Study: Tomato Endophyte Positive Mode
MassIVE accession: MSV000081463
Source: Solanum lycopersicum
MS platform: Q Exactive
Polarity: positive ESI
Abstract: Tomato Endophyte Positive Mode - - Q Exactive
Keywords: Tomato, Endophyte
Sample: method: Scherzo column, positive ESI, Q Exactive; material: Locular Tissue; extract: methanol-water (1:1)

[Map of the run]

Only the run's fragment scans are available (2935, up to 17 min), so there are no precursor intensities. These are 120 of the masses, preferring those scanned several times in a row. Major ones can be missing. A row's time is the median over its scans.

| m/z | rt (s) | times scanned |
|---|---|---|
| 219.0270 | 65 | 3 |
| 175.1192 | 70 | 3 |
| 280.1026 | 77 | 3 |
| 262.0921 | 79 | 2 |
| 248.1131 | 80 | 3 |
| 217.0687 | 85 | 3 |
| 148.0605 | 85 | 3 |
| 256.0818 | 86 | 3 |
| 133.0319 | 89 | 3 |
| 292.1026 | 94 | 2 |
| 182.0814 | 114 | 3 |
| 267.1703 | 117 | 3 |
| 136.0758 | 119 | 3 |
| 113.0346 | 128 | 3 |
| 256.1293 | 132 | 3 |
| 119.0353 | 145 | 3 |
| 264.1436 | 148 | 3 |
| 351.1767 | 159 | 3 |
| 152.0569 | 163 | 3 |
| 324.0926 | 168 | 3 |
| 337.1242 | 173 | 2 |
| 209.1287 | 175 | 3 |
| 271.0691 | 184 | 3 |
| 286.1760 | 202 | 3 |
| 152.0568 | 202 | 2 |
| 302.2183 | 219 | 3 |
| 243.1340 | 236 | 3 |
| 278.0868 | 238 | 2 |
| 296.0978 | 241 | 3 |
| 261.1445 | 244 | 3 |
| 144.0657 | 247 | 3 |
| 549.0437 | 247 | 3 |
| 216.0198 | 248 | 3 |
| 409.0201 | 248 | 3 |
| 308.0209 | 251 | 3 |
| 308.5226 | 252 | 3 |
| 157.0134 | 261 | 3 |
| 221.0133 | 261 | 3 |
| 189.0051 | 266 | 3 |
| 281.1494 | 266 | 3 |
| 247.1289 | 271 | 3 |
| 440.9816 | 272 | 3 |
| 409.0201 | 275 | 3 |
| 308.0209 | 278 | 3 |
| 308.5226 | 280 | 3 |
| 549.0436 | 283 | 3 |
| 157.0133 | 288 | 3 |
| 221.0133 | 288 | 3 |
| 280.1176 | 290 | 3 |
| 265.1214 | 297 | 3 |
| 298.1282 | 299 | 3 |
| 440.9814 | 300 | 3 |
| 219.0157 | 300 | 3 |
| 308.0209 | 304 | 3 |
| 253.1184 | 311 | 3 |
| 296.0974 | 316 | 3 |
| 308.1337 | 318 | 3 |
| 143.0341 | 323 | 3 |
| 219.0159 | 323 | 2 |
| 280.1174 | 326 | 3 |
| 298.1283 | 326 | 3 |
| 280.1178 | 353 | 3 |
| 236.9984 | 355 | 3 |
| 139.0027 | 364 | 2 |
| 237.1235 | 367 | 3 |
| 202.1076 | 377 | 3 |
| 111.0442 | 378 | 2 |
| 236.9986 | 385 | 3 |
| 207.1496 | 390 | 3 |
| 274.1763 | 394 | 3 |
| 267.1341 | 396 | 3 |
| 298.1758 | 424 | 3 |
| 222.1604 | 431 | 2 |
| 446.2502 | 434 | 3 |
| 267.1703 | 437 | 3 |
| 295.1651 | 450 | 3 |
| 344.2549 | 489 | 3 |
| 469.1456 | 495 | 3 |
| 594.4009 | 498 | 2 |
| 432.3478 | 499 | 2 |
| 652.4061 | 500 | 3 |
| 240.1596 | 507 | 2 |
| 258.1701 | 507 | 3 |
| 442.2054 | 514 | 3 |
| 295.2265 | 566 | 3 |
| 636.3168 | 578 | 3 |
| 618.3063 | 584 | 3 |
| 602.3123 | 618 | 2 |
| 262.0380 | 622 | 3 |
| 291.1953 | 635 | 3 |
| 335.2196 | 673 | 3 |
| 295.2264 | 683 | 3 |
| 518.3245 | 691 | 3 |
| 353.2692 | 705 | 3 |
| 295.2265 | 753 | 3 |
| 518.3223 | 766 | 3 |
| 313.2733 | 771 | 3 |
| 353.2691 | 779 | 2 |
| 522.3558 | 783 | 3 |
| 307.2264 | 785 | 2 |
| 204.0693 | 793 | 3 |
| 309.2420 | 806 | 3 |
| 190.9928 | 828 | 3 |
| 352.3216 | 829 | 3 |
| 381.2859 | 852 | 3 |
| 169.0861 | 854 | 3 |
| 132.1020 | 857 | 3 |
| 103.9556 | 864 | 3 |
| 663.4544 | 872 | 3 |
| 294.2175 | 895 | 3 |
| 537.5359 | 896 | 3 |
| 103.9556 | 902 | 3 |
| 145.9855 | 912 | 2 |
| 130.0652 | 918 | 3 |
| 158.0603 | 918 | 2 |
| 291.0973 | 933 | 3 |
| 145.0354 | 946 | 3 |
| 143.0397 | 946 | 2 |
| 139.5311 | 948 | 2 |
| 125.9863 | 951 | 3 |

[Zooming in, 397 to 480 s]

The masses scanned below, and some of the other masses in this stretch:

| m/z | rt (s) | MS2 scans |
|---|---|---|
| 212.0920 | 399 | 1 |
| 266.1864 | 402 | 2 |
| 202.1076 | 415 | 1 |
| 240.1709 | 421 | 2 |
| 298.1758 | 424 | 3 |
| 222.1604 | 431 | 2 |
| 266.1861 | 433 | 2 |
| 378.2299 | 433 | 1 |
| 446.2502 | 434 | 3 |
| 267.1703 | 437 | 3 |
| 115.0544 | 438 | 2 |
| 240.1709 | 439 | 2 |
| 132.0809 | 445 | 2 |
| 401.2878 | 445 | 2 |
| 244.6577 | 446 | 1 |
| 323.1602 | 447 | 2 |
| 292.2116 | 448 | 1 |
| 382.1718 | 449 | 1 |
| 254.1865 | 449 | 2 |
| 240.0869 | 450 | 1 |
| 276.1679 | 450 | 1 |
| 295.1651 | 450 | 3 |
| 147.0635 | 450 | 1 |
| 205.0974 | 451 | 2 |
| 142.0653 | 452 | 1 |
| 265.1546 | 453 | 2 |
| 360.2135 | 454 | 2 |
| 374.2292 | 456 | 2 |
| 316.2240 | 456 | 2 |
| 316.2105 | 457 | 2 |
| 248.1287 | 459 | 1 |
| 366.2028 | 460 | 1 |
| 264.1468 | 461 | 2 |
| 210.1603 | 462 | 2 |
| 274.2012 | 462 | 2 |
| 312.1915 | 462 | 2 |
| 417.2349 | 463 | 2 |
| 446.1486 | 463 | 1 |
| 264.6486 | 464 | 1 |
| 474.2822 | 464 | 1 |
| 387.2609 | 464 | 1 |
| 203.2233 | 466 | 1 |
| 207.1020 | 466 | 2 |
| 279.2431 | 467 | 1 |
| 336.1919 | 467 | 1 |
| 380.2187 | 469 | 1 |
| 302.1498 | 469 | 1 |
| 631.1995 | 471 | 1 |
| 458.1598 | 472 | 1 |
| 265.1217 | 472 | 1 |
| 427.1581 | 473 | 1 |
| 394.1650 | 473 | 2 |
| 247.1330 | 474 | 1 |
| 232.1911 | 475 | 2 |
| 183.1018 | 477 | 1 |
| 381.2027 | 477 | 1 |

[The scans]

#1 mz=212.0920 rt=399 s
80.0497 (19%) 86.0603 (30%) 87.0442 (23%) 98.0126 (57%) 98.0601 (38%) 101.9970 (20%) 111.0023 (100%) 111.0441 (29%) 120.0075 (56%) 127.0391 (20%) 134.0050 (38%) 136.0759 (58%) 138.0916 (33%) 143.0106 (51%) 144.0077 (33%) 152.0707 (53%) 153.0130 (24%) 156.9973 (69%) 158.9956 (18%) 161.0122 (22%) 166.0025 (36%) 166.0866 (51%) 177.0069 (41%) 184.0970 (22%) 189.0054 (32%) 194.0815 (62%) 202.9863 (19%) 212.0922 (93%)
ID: Composition C10H14NO4+; not identified further. A better scan would help confirm this.

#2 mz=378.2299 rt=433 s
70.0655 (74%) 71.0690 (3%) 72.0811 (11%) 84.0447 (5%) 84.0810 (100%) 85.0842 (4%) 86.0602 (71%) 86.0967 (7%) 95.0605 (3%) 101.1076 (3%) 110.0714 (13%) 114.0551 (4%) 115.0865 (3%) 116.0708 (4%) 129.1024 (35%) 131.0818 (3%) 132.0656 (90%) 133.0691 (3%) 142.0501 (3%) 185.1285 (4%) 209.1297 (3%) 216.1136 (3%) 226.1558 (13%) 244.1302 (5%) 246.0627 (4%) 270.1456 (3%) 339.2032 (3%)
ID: Low-mass fragments fit 132.0656 C5H10NO3+, 129.1024 C6H13N2O+, 110.0714 C5H8N3+, 86.0967 C5H12N+, 86.0602 C4H8NO+, 84.0810 C5H10N+, 72.0811 C4H10N+, 70.0655 C4H8N+. Often a marker: 84.0810 (lysine or pipecolate immonium), 70.0655 (proline immonium); isomers are possible. Candidate ion formulas, none certain: C18H36NO5S+ 0.09. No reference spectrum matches.

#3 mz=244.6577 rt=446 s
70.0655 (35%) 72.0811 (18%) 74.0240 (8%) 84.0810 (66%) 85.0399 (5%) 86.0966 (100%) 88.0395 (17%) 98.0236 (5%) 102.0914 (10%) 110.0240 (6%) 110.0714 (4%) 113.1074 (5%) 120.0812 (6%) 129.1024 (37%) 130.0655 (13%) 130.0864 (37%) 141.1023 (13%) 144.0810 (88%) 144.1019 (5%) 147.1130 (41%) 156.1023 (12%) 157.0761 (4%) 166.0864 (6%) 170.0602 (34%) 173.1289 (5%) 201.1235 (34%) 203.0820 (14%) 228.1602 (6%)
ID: Formula: undetermined. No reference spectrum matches.

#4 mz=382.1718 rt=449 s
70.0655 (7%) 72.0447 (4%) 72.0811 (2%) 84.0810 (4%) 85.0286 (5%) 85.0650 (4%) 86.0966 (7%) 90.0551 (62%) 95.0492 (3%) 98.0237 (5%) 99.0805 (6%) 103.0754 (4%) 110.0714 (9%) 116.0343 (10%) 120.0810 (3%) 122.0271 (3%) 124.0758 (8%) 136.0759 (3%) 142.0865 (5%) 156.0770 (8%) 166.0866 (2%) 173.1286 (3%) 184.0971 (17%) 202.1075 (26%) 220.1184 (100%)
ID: [M+H]+ of C15H27NO10; a weak lead is CC(C)(COC1OC(CO)C(O)C(O)C1O)C(O)C(=O)NCCC(=O)O or something close to it. Likely class: Fatty Acyls.
Peak formulas, by exact mass:
  70.0655 = C4H8N+
  72.0447 = C3H6NO+
  85.0286 = C4H5O2+
  85.0650 = C5H9O+
  86.0966 = C5H12N+
  90.0551 = C3H8NO2+
  98.0237 = C4H4NO2+
  99.0805 = C6H11O+
  116.0343 = C4H6NO3+
  124.0758 = C7H10NO+
  142.0865 = C7H12NO2+
  184.0971 = C9H14NO3+
  202.1075 = C9H16NO4+
  220.1184 = C9H18NO5+
Candidates for C15H27NO10 [M+H]+, with the chance of each:
  CC(C)(COC1OC(CO)C(O)C(O)C1O)C(O)C(=O)NCCC(=O)O (23%)
  none of these (77%)

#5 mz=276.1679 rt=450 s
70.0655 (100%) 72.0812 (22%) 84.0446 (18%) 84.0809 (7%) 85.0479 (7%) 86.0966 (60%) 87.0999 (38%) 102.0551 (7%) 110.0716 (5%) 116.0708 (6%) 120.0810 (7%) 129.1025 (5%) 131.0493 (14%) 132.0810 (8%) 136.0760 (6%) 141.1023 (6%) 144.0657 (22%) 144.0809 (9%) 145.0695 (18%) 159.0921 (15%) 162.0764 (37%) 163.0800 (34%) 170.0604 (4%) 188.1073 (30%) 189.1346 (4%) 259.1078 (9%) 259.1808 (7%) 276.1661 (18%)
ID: Low-mass fragments fit 141.1023 C7H13N2O+, 136.0760 C8H10NO+, 120.0810 C8H10N+, 116.0708 C5H10NO2+, 110.0716 C5H8N3+, 102.0551 C4H8NO2+, 86.0966 C5H12N+, 84.0809 C5H10N+, 84.0446 C4H6NO+, 72.0812 C4H10N+, 70.0655 C4H8N+. Often a marker: 86.0966 (leucine or isoleucine immonium), 84.0446 (glutamate or glutamine fragment), 70.0655 (proline immonium); isomers are possible. Formula: undetermined. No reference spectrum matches.

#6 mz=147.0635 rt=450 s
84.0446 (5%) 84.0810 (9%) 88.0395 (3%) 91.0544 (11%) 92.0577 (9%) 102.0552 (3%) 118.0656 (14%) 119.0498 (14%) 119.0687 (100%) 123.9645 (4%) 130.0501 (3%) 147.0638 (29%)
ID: Composition C9H8NO+; not identified further. The selected precursor is its M+1 isotope peak.

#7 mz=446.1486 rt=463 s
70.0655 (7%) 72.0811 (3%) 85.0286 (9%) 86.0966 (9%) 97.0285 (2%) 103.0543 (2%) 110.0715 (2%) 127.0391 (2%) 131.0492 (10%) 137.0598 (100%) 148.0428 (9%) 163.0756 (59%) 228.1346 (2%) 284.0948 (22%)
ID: Neutral losses: C6H10O5 to 284.0948. Low-mass fragments fit 86.0966 C5H12N+, 85.0286 C4H5O2+, 70.0655 C4H8N+. Candidate ion formulas, none certain: C21H25N3O6P+ 0.14. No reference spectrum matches.

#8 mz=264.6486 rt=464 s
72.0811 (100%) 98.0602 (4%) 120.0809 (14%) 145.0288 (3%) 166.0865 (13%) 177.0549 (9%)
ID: Formula: undetermined. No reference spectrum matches.

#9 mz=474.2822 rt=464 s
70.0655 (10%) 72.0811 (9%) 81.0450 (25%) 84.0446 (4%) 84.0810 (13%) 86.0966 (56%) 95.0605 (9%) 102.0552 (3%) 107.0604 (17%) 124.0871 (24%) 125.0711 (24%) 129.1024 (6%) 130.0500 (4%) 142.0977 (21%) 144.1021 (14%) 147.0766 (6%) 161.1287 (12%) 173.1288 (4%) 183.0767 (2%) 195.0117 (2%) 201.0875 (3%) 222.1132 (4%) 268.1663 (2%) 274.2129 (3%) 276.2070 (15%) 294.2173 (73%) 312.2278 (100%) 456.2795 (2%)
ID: Low-mass fragments fit 161.1287 C7H17N2O2+, 147.0766 C5H11N2O3+, 144.1021 C7H14NO2+, 142.0977 C6H12N3O+, 129.1024 C6H13N2O+, 125.0711 C6H9N2O+, 124.0871 C6H10N3+, 107.0604 C6H7N2+, 95.0605 C5H7N2+, 86.0966 C5H12N+, 84.0810 C5H10N+, 81.0450 C4H5N2+, 72.0811 C4H10N+, 70.0655 C4H8N+. Often a marker: 86.0966 (leucine or isoleucine immonium); isomers are possible. Candidate ion formulas, none certain: C22H40N3O8+ 0.09. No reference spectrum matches.

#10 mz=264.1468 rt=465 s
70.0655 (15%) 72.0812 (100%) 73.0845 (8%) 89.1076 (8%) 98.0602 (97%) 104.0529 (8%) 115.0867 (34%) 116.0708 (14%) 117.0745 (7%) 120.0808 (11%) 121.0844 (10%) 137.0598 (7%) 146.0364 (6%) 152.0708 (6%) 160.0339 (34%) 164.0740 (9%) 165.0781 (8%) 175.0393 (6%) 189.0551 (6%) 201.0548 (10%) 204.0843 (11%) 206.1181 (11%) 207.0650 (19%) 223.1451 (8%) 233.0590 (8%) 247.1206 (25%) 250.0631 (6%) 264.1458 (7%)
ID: Neutral losses: NH3 to 247.1206. Low-mass fragments fit 120.0808 C8H10N+, 116.0708 C5H10NO2+, 115.0867 C5H11N2O+, 98.0602 C5H8NO+, 89.1076 C4H13N2+, 72.0812 C4H10N+, 70.0655 C4H8N+. Often a marker: 70.0655 (proline immonium); isomers are possible. Formula: undetermined. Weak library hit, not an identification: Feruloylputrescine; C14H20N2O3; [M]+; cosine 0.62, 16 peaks.

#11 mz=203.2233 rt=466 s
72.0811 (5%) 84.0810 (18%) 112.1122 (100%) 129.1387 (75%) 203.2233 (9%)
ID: Spermine, NCCCNCCCCNCCCN; C10H26N4, [M+H]+. No standard was run. Much of the strong signal is not assigned to this ion.

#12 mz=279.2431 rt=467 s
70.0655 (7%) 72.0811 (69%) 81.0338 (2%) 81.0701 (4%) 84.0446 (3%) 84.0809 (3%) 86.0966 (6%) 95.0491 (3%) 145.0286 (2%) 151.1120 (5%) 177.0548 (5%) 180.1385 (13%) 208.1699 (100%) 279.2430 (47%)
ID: Low-mass fragments fit 151.1120 C10H15O+, 86.0966 C5H12N+, 72.0811 C4H10N+, 70.0655 C4H8N+. Candidate ion formulas, none certain: C17H31N2O+ 0.49. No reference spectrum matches.

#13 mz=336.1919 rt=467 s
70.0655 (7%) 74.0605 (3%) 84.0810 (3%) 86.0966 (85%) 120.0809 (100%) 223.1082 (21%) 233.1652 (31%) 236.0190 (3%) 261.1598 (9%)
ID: [M+H]+ of C17H25N3O4; a weak lead is Leu-Phe-Gly, CC(C)CC(N)C(=O)NC(Cc1ccccc1)C(=O)NCC(=O)O or something close to it. Likely class: Polypeptides.
Peak formulas, by exact mass:
  70.0655 = C4H8N+
  86.0966 = C5H12N+
  120.0809 = C8H10N+
  223.1082 = C11H15N2O3+
  233.1652 = C14H21N2O+
  261.1598 = C15H21N2O2+
Candidates for C17H25N3O4 [M+H]+, with the chance of each:
  Leu-Phe-Gly, CC(C)CC(N)C(=O)NC(Cc1ccccc1)C(=O)NCC(=O)O (38%)
  Ile-Phe-Gly, CCC(C)C(N)C(=O)NC(Cc1ccccc1)C(=O)NCC(=O)O (7%)
  none of these (55%)

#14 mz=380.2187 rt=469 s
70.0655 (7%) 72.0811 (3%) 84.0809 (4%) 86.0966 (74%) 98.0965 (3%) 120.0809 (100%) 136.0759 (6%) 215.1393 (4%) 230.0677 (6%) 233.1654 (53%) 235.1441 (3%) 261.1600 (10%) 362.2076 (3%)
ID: C19H30N3O5+; most likely C19H29N3O5 as [M+H]+. No structure assigned. Likely class: Polypeptides.
Peak formulas, by exact mass:
  70.0655 = C4H8N+
  86.0966 = C5H12N+
  120.0809 = C8H10N+
  136.0759 = C8H10NO+
  233.1654 = C14H21N2O+
  261.1600 = C15H21N2O2+
Candidates for C19H29N3O5 [M+H]+, with the chance of each:
  Ile-Phe-Thr, CCC(C)C(N)C(=O)NC(Cc1ccccc1)C(=O)NC(C(=O)O)C(C)O (22%)
  Leu-Phe-Thr, CC(C)CC(N)C(=O)NC(Cc1ccccc1)C(=O)NC(C(=O)O)C(C)O (19%)
  none of these (59%)

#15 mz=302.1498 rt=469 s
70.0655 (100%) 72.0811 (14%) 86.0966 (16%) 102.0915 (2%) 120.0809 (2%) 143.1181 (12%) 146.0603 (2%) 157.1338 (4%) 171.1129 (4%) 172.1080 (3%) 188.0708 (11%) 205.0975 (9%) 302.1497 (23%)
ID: [M+H]+ of C16H19N3O3; probably prolyltryptophan, O=C(O)C(Cc1c[nH]c2ccccc12)NC(=O)C1CCCN1 or a near isomer. Likely class: Carboxylic acids and derivatives.
Peak formulas, by exact mass:
  70.0655 = C4H8N+
  72.0811 = C4H10N+
  86.0966 = C5H12N+
  143.1181 = C7H15N2O+
  171.1129 = C8H15N2O2+
  188.0708 = C11H10NO2+
  205.0975 = C11H13N2O2+
  302.1497 = C16H20N3O3+ (precursor)

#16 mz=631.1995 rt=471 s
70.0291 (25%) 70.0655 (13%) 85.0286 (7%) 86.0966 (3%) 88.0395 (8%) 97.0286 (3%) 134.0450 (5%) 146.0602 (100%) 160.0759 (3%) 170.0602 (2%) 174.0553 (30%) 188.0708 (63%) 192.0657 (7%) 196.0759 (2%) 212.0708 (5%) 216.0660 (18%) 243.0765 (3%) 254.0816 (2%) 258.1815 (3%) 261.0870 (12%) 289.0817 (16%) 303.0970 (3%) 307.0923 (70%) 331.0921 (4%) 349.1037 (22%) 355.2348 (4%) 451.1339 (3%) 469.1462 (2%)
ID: [M+H]+ of C26H34N2O16; a weak lead is O=C(O)CC(NC(=O)CC1C(=O)N(C2OC(CO)C(OC3OC(CO)C(O)C(O)C3O)C(O)C2O)c2ccccc21)C(=O)O or something close to it.
Peak formulas, by exact mass:
  70.0291 = C3H4NO+
  70.0655 = C4H8N+
  85.0286 = C4H5O2+
  88.0395 = C3H6NO2+
  134.0450 = C4H8NO4+
  146.0602 = C9H8NO+
  174.0553 = C10H8NO2+
  188.0708 = C11H10NO2+
  192.0657 = C10H10NO3+
  212.0708 = C13H10NO2+
  216.0660 = C12H10NO3+
  261.0870 = C13H13N2O4+
  289.0817 = C14H13N2O5+
  307.0923 = C14H15N2O6+
  331.0921 = C16H15N2O6+
  349.1037 = C16H17N2O7+
Candidates for C26H34N2O16 [M+H]+, with the chance of each:
  O=C(O)CC(NC(=O)CC1C(=O)N(C2OC(CO)C(OC3OC(CO)C(O)C(O)C3O)C(O)C2O)c2ccccc21)C(=O)O (35%)
  none of these (65%)

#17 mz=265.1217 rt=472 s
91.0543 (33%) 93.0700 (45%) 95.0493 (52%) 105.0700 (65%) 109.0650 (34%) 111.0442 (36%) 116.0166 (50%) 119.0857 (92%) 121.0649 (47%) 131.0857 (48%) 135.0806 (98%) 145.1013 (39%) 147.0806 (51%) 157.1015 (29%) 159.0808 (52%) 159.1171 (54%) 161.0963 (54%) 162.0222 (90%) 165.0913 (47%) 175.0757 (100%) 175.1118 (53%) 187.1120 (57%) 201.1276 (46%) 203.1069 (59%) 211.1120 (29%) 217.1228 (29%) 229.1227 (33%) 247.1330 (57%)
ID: Low-mass fragments fit 159.1171 C12H15+, 157.1015 C12H13+, 145.1013 C11H13+, 135.0806 C9H11O+, 131.0857 C10H11+, 121.0649 C8H9O+, 119.0857 C9H11+, 111.0442 C6H7O2+, 109.0650 C7H9O+, 105.0700 C8H9+, 95.0493 C6H7O+, 93.0700 C7H9+, 91.0543 C7H7+. Often a marker: 91.0543 (benzyl or tropylium); isomers are possible. Formula: undetermined. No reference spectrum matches.

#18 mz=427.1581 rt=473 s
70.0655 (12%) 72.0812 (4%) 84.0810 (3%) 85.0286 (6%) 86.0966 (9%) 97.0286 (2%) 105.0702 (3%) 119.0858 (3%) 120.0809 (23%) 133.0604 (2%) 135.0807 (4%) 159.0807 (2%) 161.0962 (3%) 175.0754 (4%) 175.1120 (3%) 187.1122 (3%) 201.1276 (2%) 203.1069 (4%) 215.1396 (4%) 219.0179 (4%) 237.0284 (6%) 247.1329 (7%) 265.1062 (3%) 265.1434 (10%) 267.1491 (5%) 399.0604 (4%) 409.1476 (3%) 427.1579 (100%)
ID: Best ion formula, uncertain: C16H23N6O8+. The call may need more than this one scan.
Peak formulas, by exact mass:
  70.0655 = C4H8N+
  72.0812 = C4H10N+
  84.0810 = C5H10N+
  85.0286 = C4H5O2+
  86.0966 = C5H12N+
  97.0286 = C5H5O2+
  105.0702 = C8H9+
  119.0858 = C9H11+
  120.0809 = C8H10N+
  133.0604 = C4H9N2O3+
  135.0807 = C9H11O+
  159.0807 = C11H11O+
  161.0962 = C11H13O+
  175.0754 = C11H11O2+
  175.1120 = C12H15O+
  215.1396 = C10H19N2O3+
  265.1062 = C12H15N3O4+•
  267.1491 = C15H17N5+•
  409.1476 = C16H21N6O7+
  427.1579 = C16H23N6O8+ (precursor)
Candidates for C16H22N6O8 [M+H]+, with the chance of each:
  CC(O)C(NC(=O)N(C)c1ncnc2c1ncn2C1OC(CO)C(O)C1O)C(=O)O (23%)
  none of these (77%)

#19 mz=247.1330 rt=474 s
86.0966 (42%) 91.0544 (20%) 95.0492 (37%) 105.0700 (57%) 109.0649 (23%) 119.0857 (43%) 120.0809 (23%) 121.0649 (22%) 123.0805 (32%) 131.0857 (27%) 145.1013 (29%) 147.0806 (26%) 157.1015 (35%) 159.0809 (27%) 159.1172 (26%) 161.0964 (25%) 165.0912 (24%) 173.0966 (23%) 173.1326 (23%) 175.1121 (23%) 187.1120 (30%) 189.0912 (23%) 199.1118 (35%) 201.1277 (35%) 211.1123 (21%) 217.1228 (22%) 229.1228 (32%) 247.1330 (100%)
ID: Neutral losses: H2O to 229.1228, CH2O2 to 201.1277, C2H4O2 to 187.1120, C2H2O3 to 173.1326. Low-mass fragments fit 173.1326 C13H17+, 159.1172 C12H15+, 157.1015 C12H13+, 145.1013 C11H13+, 131.0857 C10H11+, 123.0805 C8H11O+, 121.0649 C8H9O+, 119.0857 C9H11+, 109.0649 C7H9O+, 105.0700 C8H9+, 95.0492 C6H7O+, 91.0544 C7H7+, 86.0966 C5H12N+. Often a marker: 91.0544 (benzyl or tropylium), 86.0966 (leucine or isoleucine immonium); isomers are possible. Formula: undetermined. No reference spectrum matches.

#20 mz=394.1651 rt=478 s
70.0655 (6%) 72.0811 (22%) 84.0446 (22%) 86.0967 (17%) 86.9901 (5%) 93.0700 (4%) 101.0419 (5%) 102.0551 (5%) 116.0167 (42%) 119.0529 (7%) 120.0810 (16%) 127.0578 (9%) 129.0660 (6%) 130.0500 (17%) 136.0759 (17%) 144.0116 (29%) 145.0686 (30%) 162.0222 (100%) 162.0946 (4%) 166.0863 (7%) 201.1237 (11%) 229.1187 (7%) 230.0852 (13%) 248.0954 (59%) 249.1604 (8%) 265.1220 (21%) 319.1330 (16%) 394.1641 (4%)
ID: [M+H]+ of C15H27N3O7S; a weak lead is NC(CCC(=O)NC(CSCCCCCO)C(=O)NCC(=O)O)C(=O)O or something close to it. Likely class: Carboxylic acids and derivatives.
Peak formulas, by exact mass:
  70.0655 = C4H8N+
  72.0811 = C4H10N+
  84.0446 = C4H6NO+
  86.0967 = C5H12N+
  86.9901 = C3H3OS+
  93.0700 = C7H9+
  101.0419 = C5H9S+
  102.0551 = C4H8NO2+
  116.0167 = C4H6NOS+
  119.0529 = C5H11OS+
  120.0810 = C8H10N+
  127.0578 = C7H11S+
  129.0660 = C5H9N2O2+
  130.0500 = C5H8NO3+
  136.0759 = C8H10NO+
  144.0116 = C5H6NO2S+
  145.0686 = C7H13OS+
  162.0222 = C5H8NO3S+
  166.0863 = C9H12NO2+
  201.1237 = C9H17N2O3+
  229.1187 = C10H17N2O4+
  230.0852 = C10H16NO3S+
  248.0954 = C10H18NO4S+
  249.1604 = C14H21N2O2+
  265.1220 = C10H21N2O4S+
  319.1330 = C13H23N2O5S+
  394.1641 = C15H28N3O7S+ (precursor)
Candidates for C15H27N3O7S [M+H]+, with the chance of each:
  NC(CCC(=O)NC(CSCCCCCO)C(=O)NCC(=O)O)C(=O)O (16%)
  CC(C)(CCO)SCC(NC(=O)CCC(N)C(=O)O)C(=O)NCC(=O)O (8%)
  CCCC(O)CSCC(NC(=O)CCC(N)C(=O)O)C(=O)NCC(=O)O (4%)
  none of these (72%)

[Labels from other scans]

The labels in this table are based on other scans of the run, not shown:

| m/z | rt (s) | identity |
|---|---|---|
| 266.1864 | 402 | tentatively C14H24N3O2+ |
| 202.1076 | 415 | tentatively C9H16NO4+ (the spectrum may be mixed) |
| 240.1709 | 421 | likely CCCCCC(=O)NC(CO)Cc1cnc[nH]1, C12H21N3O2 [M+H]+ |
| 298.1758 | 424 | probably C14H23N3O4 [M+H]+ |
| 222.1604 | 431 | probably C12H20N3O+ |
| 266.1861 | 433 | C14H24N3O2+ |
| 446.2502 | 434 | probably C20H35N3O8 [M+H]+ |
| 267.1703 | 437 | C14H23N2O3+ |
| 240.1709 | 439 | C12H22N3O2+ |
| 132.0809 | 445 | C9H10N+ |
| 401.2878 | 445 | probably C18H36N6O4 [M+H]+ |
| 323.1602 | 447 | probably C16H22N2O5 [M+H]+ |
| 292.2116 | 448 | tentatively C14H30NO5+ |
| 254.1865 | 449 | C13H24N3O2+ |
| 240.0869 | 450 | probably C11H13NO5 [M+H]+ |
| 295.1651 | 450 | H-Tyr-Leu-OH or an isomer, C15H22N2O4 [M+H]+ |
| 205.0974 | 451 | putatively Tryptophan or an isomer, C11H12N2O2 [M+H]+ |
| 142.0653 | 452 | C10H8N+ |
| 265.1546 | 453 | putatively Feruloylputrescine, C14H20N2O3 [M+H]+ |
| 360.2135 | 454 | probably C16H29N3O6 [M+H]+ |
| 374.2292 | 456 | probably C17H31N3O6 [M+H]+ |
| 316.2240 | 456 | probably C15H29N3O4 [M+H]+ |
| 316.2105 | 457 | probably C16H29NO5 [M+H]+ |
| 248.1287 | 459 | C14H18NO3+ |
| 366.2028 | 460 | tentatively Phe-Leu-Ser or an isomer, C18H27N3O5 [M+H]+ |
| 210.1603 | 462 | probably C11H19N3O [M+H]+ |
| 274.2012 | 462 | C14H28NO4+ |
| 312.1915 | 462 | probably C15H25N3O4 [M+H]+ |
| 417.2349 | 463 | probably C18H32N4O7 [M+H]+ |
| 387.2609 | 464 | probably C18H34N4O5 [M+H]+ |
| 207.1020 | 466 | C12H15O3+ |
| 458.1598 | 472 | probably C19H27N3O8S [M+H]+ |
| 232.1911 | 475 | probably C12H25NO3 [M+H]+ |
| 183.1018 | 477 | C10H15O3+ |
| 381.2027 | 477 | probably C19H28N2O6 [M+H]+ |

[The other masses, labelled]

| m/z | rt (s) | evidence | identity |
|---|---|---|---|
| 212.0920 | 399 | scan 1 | probably C10H14NO4+ |
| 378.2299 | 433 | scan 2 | unassigned |
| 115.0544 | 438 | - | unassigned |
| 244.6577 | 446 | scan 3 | unassigned |
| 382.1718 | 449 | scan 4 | tentatively CC(C)(COC1OC(CO)C(O)C(O)C1O)C(O)C(=O)NCCC(=O)O or an isomer, C15H27NO10 [M+H]+ |
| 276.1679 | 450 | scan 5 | unassigned |
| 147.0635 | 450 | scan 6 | perhaps an isotope peak of C9H8NO+ |
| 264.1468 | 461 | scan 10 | unassigned |
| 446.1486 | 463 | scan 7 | unassigned |
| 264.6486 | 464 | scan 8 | unassigned |
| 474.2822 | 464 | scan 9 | unassigned |
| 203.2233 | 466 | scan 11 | likely Spermine, C10H26N4 [M+H]+ (the spectrum may be mixed) |
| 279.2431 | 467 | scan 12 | unassigned |
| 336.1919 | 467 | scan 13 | tentatively Leu-Phe-Gly or an isomer, C17H25N3O4 [M+H]+ |
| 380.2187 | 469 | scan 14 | probably C19H29N3O5 [M+H]+ |
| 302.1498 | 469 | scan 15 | likely prolyltryptophan or an isomer, C16H19N3O3 [M+H]+ |
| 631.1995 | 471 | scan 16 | tentatively O=C(O)CC(NC(=O)CC1C(=O)N(C2OC(CO)C(OC3OC(CO)C(O)C(O)C3O)C(O)C2O)c2ccccc21)C(=O)O or an isomer, C26H34N2O16 [M+H]+ |
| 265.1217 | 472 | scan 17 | unassigned |
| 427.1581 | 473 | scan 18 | tentatively C16H23N6O8+ |
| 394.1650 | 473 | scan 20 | tentatively NC(CCC(=O)NC(CSCCCCCO)C(=O)NCC(=O)O)C(=O)O or an isomer, C15H27N3O7S [M+H]+ |
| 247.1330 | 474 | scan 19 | unassigned |